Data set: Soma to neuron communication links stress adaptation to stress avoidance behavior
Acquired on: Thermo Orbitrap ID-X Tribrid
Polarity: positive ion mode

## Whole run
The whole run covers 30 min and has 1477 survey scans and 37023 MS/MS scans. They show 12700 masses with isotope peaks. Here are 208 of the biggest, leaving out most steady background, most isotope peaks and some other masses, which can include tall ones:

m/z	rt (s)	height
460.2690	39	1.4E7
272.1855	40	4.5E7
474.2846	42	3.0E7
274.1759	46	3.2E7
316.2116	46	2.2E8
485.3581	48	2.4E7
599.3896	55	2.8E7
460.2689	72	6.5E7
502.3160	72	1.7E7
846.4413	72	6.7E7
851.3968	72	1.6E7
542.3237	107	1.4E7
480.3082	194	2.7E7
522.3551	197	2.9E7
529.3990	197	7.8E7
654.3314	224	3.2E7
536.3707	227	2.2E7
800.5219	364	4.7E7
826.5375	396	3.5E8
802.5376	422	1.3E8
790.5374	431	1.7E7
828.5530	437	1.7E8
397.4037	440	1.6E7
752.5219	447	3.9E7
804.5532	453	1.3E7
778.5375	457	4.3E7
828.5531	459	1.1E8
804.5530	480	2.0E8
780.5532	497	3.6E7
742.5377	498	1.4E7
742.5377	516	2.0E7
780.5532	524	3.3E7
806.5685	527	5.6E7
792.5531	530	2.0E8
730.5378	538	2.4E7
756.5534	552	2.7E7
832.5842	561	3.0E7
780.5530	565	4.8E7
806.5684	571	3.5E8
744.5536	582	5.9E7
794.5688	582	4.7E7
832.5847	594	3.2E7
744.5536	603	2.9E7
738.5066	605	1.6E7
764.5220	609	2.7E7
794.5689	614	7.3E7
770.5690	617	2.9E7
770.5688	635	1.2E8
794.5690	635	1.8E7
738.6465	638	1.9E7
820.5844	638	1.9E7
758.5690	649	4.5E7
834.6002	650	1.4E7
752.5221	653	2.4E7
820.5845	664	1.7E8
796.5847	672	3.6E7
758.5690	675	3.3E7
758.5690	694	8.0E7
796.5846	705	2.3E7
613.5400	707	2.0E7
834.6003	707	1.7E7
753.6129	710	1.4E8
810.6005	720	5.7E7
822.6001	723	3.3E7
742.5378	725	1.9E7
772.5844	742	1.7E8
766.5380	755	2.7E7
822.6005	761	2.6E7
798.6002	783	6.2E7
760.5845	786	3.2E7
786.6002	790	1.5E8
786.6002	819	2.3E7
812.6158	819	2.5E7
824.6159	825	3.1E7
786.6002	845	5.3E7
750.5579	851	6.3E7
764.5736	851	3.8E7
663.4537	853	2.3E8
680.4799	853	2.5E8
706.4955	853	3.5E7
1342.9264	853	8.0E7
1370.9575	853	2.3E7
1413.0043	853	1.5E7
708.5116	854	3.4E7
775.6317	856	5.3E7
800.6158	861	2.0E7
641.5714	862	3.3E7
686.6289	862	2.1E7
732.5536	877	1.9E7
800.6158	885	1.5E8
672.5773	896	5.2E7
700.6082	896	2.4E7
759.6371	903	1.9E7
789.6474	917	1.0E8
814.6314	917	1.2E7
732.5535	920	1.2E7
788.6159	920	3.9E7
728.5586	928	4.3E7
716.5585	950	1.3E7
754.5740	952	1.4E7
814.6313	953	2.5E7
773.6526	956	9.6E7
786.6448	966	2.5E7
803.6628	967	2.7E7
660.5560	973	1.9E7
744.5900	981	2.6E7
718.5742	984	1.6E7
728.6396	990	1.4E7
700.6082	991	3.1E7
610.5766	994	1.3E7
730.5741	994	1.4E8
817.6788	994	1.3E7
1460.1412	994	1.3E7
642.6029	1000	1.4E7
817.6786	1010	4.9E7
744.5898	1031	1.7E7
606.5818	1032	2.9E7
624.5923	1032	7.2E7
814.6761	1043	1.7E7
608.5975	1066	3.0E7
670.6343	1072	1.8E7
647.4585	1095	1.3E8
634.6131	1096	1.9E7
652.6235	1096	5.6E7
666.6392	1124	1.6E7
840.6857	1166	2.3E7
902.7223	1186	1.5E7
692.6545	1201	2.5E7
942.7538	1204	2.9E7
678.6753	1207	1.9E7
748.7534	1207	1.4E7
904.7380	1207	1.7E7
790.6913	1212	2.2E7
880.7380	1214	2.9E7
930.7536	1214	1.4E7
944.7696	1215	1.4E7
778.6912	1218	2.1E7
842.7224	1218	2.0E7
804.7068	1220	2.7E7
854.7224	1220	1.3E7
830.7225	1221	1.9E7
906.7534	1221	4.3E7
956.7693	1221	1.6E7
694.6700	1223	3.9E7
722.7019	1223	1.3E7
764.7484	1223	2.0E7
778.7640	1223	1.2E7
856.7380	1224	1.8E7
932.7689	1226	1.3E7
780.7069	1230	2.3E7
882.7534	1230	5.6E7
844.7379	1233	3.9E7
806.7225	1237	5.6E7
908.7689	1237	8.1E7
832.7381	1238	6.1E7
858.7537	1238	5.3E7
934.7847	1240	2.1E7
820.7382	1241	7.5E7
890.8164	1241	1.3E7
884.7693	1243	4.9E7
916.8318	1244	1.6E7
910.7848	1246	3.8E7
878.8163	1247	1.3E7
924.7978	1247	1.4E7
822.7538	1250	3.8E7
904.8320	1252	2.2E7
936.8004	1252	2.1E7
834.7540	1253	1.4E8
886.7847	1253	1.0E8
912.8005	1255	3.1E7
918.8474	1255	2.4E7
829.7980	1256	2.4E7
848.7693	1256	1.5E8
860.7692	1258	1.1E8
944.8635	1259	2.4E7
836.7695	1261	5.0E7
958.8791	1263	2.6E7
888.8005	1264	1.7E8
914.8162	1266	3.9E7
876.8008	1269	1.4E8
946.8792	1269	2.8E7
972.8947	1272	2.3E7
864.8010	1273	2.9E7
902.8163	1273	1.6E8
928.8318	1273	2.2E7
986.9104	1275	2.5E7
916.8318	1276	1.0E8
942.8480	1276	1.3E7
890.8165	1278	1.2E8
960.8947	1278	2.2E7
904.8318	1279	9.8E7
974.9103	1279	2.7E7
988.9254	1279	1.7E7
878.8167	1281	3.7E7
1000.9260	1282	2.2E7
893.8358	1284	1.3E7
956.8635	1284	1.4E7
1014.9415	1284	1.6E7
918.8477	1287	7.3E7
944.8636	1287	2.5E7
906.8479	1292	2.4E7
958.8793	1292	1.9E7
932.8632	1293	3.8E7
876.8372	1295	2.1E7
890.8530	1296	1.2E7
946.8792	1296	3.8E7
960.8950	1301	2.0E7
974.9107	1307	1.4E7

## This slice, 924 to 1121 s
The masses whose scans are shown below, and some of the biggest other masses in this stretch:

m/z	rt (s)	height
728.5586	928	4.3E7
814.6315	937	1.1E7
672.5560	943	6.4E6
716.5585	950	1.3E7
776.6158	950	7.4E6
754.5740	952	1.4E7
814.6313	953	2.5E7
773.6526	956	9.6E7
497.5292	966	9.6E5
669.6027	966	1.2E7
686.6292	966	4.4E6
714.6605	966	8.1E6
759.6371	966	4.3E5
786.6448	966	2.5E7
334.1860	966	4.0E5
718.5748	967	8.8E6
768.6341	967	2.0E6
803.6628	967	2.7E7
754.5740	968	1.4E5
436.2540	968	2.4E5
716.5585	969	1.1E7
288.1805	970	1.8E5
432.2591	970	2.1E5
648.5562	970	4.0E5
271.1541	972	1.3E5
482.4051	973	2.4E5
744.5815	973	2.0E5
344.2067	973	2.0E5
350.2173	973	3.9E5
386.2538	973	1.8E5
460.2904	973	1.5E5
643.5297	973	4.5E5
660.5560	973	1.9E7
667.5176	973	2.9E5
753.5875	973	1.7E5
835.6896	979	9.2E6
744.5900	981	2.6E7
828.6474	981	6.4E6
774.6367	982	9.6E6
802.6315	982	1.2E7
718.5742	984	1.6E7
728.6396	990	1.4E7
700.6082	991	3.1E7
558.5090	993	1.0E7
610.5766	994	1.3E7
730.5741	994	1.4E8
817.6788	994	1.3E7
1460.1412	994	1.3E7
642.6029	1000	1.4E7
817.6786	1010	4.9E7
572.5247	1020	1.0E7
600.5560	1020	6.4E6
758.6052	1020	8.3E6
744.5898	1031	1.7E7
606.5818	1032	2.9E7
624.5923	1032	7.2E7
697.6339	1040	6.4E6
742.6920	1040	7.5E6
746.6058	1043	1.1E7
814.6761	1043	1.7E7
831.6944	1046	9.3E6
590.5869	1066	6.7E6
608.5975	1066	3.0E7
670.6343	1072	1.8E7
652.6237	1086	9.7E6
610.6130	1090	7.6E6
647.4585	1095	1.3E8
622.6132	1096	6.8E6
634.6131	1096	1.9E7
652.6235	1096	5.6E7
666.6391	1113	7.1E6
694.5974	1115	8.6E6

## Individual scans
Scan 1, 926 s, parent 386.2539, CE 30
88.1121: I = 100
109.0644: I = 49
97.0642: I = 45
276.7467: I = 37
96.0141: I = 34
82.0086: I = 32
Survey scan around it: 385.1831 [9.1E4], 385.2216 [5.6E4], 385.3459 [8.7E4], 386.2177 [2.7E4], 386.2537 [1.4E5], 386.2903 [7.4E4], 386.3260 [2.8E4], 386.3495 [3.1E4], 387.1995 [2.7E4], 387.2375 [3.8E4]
Ion formula probably C20H36NO6+. This scan alone may not settle the call. Confidence 0.74. The spectrum may be mixed.
Assigned peaks:
  88.1121 = C5H14N+
  97.0642 = C6H9O+
  109.0644 = C7H9O+

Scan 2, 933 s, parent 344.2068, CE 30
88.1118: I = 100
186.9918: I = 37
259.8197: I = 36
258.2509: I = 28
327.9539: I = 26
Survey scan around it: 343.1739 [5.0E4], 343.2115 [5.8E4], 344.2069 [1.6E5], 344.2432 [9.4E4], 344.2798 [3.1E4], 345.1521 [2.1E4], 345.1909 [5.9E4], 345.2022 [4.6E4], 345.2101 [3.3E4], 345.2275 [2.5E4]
Ion formula probably C17H30NO6+. This ion alone may not settle the call. Much of the strong signal is not assigned to this ion. The spectrum may be mixed.

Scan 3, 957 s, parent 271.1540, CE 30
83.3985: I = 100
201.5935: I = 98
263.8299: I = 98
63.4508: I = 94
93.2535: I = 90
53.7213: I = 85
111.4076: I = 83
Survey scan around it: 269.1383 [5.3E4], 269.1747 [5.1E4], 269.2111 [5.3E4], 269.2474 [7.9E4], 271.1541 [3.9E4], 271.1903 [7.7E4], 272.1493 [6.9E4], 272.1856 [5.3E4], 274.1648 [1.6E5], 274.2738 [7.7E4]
Ion formula probably C14H23O5+. This ion alone may not settle the call. Much of the strong signal is not assigned to this ion. The spectrum may be mixed.

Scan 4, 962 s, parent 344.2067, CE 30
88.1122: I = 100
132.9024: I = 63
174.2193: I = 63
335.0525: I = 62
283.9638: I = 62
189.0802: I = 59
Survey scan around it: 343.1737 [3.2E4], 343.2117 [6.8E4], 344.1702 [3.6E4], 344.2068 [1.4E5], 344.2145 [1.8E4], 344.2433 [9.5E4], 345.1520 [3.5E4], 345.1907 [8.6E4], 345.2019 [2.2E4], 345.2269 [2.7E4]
Ion formula probably C17H30NO6+. This ion alone may not settle the call. Much of the strong signal is not assigned to this ion. The spectrum may be mixed.

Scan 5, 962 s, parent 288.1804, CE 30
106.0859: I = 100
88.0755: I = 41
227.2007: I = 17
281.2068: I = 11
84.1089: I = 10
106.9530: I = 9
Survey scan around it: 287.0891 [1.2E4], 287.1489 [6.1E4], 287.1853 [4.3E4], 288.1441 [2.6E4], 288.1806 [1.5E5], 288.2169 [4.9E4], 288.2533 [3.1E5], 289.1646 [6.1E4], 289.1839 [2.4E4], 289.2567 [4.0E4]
Ion formula C14H26NO5+; adduct and structure open. This scan alone may not settle the call. Confidence 0.96. The spectrum may be mixed.
Assigned peaks:
  88.0755 = C4H10NO+
  106.0859 = C4H12NO2+ (loss of C10H14O3)

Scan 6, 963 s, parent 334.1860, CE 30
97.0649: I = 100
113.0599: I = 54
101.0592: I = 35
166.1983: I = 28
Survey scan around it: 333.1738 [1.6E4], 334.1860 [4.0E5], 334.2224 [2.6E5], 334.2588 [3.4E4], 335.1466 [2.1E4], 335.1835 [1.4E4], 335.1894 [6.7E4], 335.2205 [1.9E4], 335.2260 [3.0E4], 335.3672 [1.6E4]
Ion formula probably C15H28NO7+. Confidence 0.74.
Assigned peaks:
  97.0649 = C6H9O+
  101.0592 = C5H9O2+
  113.0599 = C6H9O2+

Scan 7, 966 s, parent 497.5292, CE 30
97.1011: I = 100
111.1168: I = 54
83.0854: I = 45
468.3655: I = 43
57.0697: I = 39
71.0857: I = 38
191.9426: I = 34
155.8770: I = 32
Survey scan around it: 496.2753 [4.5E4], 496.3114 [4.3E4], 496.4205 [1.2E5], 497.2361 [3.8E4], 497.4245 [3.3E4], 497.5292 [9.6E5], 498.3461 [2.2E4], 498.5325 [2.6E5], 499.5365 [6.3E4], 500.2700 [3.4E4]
Ion formula probably C33H69O2+. Confidence 0.64.
Structure candidates for C33H68O2 [M+H]+, most likely first:
  0.09 tritriacontane-1,33-diol, OCCCCCCCCCCCCCCCCCCCCCCCCCCCCCCCCCO
  0.05 CCCCCCCCCCCCCCCC(O)CCCCCCCCCCCCCCCCCO (in silico)
  0.86 other
Assigned peaks:
  57.0697 = C4H9+
  71.0857 = C5H11+
  83.0854 = C6H11+
  97.1011 = C7H13+
  111.1168 = C8H15+

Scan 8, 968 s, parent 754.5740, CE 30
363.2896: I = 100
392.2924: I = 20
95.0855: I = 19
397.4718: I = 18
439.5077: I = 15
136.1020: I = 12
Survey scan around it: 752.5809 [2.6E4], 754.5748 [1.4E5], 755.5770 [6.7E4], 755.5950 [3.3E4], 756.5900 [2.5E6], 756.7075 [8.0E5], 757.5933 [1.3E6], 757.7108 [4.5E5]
Ion formula C43H81NO7P+; adduct and structure open. Confidence 1.00. Class: Glycerophospholipids.
Assigned peaks:
  95.0855 = C7H11+
  363.2896 = C23H39O3+
  392.2924 = C20H43NO4P+

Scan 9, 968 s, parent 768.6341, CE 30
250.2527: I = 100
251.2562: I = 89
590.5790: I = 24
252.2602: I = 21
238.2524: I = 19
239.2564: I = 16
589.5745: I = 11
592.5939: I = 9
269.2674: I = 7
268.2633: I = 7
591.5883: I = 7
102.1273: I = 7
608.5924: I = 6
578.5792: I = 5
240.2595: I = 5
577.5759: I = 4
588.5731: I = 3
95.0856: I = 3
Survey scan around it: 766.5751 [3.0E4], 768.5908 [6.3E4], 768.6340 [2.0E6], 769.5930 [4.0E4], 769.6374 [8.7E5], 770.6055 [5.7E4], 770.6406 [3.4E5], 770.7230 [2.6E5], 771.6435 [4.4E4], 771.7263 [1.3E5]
C45H86NO8+; most likely C45H85NO8 as [M+H]+. No structure assigned. Confidence 0.93.
Assigned peaks:
  102.1273 = C6H16N+
  238.2524 = C16H32N+
  250.2527 = C17H32N+
  268.2633 = C17H34NO+
  590.5790 = C43H74+•

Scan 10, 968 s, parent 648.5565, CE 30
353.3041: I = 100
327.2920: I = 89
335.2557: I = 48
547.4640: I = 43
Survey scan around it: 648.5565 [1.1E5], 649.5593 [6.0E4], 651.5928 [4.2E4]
Ion formula C40H74NO5+; adduct and structure open. Confidence 0.95. Class: Glycerolipids.
Assigned peaks:
  327.2920 = C23H37N+•
  353.3041 = C22H41O3+

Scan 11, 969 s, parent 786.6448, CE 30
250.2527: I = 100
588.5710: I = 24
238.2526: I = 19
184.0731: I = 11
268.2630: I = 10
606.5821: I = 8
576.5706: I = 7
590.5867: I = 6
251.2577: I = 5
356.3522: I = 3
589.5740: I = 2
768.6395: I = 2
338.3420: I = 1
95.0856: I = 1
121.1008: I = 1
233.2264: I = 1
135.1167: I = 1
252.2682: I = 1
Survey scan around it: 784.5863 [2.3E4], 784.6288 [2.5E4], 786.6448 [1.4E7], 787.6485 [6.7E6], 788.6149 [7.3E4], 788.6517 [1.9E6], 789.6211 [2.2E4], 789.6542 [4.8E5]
Lipid HexCer 39:1;O3 (C45H87NO9, [M+H]+); chains and positions are not fixed. Confidence 0.96.
Assigned peaks:
  238.2526 = C16H32N+
  250.2527 = C17H32N+
  268.2630 = C17H34NO+
  576.5706 = C38H74NO2+
  588.5710 = C39H74NO2+ (loss of C6H14O7)
  590.5867 = C39H76NO2+ (loss of C6H12O7)
  606.5821 = C39H76NO3+ (loss of C6H12O6)

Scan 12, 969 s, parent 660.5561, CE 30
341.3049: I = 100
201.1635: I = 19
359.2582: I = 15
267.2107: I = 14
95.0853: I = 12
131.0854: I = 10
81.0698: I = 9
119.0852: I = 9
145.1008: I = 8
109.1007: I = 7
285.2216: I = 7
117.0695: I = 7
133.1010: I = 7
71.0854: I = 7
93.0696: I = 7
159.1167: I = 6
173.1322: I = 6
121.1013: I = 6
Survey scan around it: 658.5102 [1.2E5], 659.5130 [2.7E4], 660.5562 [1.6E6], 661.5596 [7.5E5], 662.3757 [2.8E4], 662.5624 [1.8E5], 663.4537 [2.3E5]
Level 3: DG 18:0_20:5 | C41H70O5 | [M+NH4]+. Chain lengths come from the fragments; sn-positions and double-bond positions are open.
Assigned peaks:
  71.0854 = C5H11+
  81.0698 = C6H9+
  93.0696 = C7H9+
  95.0853 = C7H11+
  109.1007 = C8H13+
  117.0695 = C9H9+
  119.0852 = C9H11+
  121.1013 = C9H13+
  131.0854 = C10H11+
  133.1010 = C10H13+
  145.1008 = C11H13+
  159.1167 = C12H15+
  173.1322 = C13H17+
  201.1635 = C15H21+
  267.2107 = C20H27+
  285.2216 = C20H29O+
  341.3049 = C21H41O3+
  359.2582 = C23H35O3+

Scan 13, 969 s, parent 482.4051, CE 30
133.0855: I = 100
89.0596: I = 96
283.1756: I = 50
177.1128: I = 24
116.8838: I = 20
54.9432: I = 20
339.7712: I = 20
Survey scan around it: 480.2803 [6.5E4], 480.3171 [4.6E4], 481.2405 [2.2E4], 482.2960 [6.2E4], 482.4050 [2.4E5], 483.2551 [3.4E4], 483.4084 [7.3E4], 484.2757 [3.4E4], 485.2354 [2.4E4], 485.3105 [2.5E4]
C25H56NO7+; most likely C25H52O7 as [M+NH4]+. No structure assigned. Confidence 0.91. Class: Organooxygen compounds.
Structure candidates for C25H52O7 [M+NH4]+, most likely first:
  0.28 CCCCCCCCCCCCCOCCOCCOCCOCCOCCOCCO
  0.06 CCCCCCCCCCCC(C)OCCOCCOCCOCCOCCOCCO (in silico)
  0.66 other

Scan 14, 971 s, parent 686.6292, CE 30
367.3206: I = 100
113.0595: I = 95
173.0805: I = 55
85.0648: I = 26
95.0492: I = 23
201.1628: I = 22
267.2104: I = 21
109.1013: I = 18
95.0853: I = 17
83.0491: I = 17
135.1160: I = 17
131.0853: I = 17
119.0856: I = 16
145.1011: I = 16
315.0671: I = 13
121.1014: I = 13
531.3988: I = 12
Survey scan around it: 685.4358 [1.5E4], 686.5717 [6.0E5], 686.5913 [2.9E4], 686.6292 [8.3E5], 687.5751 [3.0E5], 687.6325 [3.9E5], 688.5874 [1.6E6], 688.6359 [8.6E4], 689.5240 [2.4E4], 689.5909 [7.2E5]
Ion formula probably C41H84NO6+. Confidence 0.55.
Assigned peaks:
  83.0491 = C5H7O+
  85.0648 = C5H9O+
  95.0492 = C6H7O+
  95.0853 = C7H11+
  109.1013 = C8H13+
  113.0595 = C6H9O2+
  119.0856 = C9H11+
  121.1014 = C9H13+
  131.0853 = C10H11+
  135.1160 = C10H15+
  145.1011 = C11H13+
  173.0805 = C8H13O4+
  201.1628 = C15H21+
  267.2104 = C20H27+
  367.3206 = C23H43O3+

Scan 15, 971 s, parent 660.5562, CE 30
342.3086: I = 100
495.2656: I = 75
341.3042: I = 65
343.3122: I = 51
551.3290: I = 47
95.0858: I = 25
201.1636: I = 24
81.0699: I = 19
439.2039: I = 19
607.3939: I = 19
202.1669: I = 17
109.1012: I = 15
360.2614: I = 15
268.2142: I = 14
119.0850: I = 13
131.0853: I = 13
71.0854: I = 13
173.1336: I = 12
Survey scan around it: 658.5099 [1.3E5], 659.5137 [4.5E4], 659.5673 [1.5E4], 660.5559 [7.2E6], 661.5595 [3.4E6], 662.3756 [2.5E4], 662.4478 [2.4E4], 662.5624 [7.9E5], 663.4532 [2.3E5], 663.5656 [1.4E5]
Ion formula C41H74NO5+; adduct and structure open. Much of the strong signal is not assigned to this ion.

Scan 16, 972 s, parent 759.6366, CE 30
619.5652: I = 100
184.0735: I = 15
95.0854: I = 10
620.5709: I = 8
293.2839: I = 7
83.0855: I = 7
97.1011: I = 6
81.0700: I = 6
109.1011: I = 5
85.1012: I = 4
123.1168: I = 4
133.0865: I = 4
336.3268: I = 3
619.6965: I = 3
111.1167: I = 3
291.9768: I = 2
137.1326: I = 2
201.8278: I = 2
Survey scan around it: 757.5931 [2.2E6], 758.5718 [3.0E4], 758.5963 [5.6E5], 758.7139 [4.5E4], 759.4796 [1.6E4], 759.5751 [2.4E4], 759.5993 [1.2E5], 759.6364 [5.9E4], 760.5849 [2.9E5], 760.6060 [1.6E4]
Ion formula probably C43H88N2O6P+. The spectrum may be mixed.

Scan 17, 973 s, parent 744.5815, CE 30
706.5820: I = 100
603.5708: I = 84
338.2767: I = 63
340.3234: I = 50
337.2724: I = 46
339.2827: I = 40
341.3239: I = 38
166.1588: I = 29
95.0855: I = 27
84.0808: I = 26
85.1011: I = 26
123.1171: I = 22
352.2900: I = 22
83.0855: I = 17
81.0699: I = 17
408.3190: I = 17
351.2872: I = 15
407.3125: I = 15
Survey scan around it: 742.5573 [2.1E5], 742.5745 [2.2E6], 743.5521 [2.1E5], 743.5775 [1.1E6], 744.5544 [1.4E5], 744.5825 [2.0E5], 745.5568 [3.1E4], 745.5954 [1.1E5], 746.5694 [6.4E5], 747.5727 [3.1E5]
Ion formula probably C42H81NO7P+. What was isolated is the M+2 isotope of that ion.

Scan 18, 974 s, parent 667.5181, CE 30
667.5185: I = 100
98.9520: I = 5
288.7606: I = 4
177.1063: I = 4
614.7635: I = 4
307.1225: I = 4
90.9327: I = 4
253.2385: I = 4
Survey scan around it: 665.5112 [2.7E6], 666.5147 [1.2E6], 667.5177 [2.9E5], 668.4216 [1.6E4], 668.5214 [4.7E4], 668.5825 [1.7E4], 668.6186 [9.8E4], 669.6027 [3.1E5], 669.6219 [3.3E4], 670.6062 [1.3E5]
Ion formula probably C41H70NaO5+. What was isolated is the M+2 isotope of that ion.

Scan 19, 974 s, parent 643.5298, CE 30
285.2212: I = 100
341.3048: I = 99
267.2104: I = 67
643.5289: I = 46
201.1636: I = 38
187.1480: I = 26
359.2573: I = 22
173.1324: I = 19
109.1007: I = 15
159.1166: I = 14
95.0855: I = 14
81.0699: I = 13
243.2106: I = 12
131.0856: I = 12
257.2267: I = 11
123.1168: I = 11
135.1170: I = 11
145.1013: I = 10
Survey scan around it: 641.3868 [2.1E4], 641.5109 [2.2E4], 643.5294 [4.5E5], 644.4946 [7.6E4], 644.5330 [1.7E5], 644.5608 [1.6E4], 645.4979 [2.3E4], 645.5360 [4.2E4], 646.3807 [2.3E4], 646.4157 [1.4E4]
Appears at about the same time as scan 12, and the two masses fit one molecule, C41H70O5, as [M+NH4]+ there and [M+H]+ here. That would make the ion C41H71O5+.
Assigned peaks:
  95.0855 = C7H11+
  109.1007 = C8H13+
  123.1168 = C9H15+
  131.0856 = C10H11+
  135.1170 = C10H15+
  145.1013 = C11H13+
  159.1166 = C12H15+
  173.1324 = C13H17+
  187.1480 = C14H19+
  201.1636 = C15H21+
  243.2106 = C18H27+
  257.2267 = C19H29+
  267.2104 = C20H27+
  285.2212 = C20H29O+
  341.3048 = C21H41O3+
  359.2573 = C23H35O3+
  643.5289 = C41H71O5+ (precursor)

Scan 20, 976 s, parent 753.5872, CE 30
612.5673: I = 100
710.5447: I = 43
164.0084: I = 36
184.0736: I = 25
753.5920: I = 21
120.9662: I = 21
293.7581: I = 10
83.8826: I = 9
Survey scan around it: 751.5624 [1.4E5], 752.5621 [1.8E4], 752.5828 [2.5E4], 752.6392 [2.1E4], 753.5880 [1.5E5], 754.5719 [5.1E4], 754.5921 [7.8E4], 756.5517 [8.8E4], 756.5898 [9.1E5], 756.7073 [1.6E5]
Ion formula C41H83N2NaO6P+; adduct and structure open. Confidence 0.94. Class: Organic phosphoric acids and derivatives.
Assigned peaks:
  164.0084 = C2H8NNaO4P+
  612.5673 = C39H75NNaO2+ (loss of C2H8NO4P)
  710.5447 = C39H78NNaO6P+ (loss of C2H5N)
  753.5920 = C41H83N2NaO6P+ (precursor)

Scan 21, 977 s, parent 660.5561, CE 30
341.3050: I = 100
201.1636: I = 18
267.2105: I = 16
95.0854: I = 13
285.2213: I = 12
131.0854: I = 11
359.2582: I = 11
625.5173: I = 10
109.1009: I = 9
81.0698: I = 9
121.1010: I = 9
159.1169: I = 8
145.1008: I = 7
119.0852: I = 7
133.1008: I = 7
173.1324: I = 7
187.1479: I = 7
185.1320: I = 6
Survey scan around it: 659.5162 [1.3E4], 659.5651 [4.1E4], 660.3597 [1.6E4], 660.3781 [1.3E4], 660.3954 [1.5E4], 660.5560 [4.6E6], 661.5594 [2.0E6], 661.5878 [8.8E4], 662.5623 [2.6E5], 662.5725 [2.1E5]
[M+NH4]+ of DG 18:0_20:5, C41H70O5 (rule-based lipid annotation).
Assigned peaks:
  81.0698 = C6H9+
  95.0854 = C7H11+
  109.1009 = C8H13+
  119.0852 = C9H11+
  121.1010 = C9H13+
  131.0854 = C10H11+
  133.1008 = C10H13+
  145.1008 = C11H13+
  159.1169 = C12H15+
  173.1324 = C13H17+
  185.1320 = C14H17+
  187.1479 = C14H19+
  201.1636 = C15H21+
  267.2105 = C20H27+
  285.2213 = C20H29O+
  341.3050 = C21H41O3+
  359.2582 = C23H35O3+
  625.5173 = C41H69O4+ (loss of H2O + NH3)

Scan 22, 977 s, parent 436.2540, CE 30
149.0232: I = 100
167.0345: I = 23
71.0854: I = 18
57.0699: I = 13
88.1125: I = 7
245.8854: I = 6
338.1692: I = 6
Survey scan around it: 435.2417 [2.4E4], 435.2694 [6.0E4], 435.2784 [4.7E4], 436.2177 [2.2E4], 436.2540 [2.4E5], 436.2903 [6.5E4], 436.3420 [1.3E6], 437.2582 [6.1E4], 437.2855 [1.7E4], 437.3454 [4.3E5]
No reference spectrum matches. Formula: undetermined. Low-mass fragments fit 71.0854 C5H11+, 57.0699 C4H9+. The spectrum may be mixed.

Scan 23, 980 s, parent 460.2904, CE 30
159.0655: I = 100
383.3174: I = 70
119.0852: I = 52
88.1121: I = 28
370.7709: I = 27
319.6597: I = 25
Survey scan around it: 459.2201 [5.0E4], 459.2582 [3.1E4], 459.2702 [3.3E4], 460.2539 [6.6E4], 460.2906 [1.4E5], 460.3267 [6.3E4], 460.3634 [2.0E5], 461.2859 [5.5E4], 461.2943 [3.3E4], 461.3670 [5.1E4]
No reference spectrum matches. Formula: undetermined. Low-mass fragments fit 119.0852 C9H11+, 88.1121 C5H14N+. The spectrum may be mixed.

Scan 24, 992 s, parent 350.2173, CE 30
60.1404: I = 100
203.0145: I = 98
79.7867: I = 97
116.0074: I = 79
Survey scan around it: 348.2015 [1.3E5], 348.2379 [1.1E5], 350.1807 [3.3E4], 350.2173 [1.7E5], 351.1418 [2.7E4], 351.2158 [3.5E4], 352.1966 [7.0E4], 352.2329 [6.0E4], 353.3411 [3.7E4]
Ion formula probably C16H32NO7+. This scan alone may not settle the call. Much of the strong signal is not assigned to this ion.

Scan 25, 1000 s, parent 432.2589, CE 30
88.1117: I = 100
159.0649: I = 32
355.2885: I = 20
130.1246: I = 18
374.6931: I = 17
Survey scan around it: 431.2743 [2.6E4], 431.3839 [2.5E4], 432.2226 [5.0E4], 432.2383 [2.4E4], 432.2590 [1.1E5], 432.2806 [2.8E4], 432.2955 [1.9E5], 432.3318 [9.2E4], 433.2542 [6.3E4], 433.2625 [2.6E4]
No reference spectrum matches. Formula: undetermined. Low-mass fragments fit 159.0649 C7H11O4+, 88.1117 C5H14N+. The spectrum may be mixed.

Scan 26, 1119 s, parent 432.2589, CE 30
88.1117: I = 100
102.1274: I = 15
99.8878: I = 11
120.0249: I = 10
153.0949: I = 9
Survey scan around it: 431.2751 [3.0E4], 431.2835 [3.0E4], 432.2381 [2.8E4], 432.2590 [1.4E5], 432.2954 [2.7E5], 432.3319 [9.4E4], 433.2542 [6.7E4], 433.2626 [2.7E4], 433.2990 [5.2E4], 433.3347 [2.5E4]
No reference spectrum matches. Formula: undetermined. Low-mass fragments fit 102.1274 C6H16N+, 88.1117 C5H14N+. The spectrum may be mixed.

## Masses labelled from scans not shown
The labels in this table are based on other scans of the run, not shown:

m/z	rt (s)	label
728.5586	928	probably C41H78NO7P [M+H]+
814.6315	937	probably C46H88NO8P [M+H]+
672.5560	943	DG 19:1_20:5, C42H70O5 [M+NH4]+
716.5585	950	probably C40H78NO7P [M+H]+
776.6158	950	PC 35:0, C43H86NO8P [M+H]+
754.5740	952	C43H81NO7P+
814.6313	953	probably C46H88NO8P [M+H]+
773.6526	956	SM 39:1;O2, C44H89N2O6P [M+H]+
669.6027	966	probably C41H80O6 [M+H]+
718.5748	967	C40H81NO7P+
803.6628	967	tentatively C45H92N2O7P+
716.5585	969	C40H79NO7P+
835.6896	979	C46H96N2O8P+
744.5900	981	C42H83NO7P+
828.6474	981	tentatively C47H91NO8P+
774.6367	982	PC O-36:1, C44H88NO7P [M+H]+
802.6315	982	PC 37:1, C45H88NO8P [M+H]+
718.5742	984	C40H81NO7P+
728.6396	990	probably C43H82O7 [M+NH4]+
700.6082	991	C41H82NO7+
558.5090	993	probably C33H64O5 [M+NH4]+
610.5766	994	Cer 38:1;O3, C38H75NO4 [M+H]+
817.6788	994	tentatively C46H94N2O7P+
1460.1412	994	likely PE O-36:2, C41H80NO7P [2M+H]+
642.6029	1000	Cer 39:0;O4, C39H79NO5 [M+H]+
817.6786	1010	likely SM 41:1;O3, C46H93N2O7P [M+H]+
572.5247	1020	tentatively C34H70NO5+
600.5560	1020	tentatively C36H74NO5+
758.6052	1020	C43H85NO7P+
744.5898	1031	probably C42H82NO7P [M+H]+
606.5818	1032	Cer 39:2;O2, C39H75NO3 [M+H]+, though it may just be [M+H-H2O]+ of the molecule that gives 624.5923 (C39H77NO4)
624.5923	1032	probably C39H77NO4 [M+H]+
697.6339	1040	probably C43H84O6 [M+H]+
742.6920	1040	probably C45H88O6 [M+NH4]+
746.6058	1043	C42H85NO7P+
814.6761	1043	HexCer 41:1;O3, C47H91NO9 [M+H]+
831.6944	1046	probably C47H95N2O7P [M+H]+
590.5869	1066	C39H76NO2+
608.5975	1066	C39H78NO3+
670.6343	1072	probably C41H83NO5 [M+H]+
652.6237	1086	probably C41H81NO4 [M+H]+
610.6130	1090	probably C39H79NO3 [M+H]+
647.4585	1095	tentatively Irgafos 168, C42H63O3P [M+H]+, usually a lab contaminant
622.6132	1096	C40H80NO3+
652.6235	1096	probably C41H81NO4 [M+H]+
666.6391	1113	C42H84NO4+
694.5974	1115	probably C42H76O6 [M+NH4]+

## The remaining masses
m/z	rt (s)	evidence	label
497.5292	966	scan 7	tentatively C33H69O2+
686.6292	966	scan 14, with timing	probably [M+NH4]+ of the molecule that gives 669.6027 (C41H80O6)
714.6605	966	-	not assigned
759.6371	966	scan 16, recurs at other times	tentatively C43H88N2O6P+ (the spectrum may be mixed) (perhaps background, or a peak's tail)
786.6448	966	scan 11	HexCer 39:1;O3, C45H87NO9 [M+H]+
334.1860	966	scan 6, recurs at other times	tentatively C15H28NO7+ (perhaps background, or a peak's tail)
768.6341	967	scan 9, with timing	probably [M+H-H2O]+ of the molecule that gives 786.6448 (HexCer 39:1;O3)
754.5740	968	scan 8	C43H81NO7P+
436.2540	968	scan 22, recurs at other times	not assigned (perhaps background, or a peak's tail)
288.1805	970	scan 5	probably C14H26NO5+ (the spectrum may be mixed)
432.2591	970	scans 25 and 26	not assigned
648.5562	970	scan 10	C40H74NO5+
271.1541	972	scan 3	tentatively C14H23O5+ (the spectrum may be mixed)
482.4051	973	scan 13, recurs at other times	probably C25H52O7 [M+NH4]+ (perhaps background, or a peak's tail)
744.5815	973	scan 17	perhaps an isotope peak of C42H81NO7P+
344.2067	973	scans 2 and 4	tentatively C17H30NO6+ (the spectrum may be mixed)
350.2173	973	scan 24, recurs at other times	tentatively C16H32NO7+ (the spectrum may be mixed) (perhaps background, or a peak's tail)
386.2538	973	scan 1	tentatively C20H36NO6+ (the spectrum may be mixed)
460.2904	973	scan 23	not assigned
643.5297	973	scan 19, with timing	probably [M+H]+ of the molecule that gives 660.5560 (DG 18:0_20:5)
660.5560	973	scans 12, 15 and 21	DG 18:0_20:5, C41H70O5 [M+NH4]+
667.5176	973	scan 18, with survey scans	probably an isotope peak of 665.5114
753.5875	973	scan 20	C41H83N2NaO6P+
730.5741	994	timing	probably [M+H]+ of the molecule that gives 1460.1412 (likely PE O-36:2)
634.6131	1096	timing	probably [M+H-H2O]+ of the molecule that gives 652.6235 (C41H81NO4)

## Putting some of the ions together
- At 966 s, 2 masses probably come from one molecule, HexCer 39:1;O3 (C45H87NO9): 786.6448 [M+H]+ and 768.6341 [M+H-H2O]+.
- At 966 s, 2 masses probably come from one molecule, C41H80O6: 669.6027 [M+H]+ and 686.6292 [M+NH4]+.
- At 973 s, 2 masses probably come from one molecule, DG 18:0_20:5 (C41H70O5): 660.5560 [M+NH4]+ and 643.5297 [M+H]+.
- At 994 s, 2 masses probably come from one molecule, likely PE O-36:2 (C41H80NO7P): 1460.1412 [2M+H]+ and 730.5741 [M+H]+.
- At 1096 s, 2 masses probably come from one molecule, C41H81NO4: 652.6235 [M+H]+ and 634.6131 [M+H-H2O]+.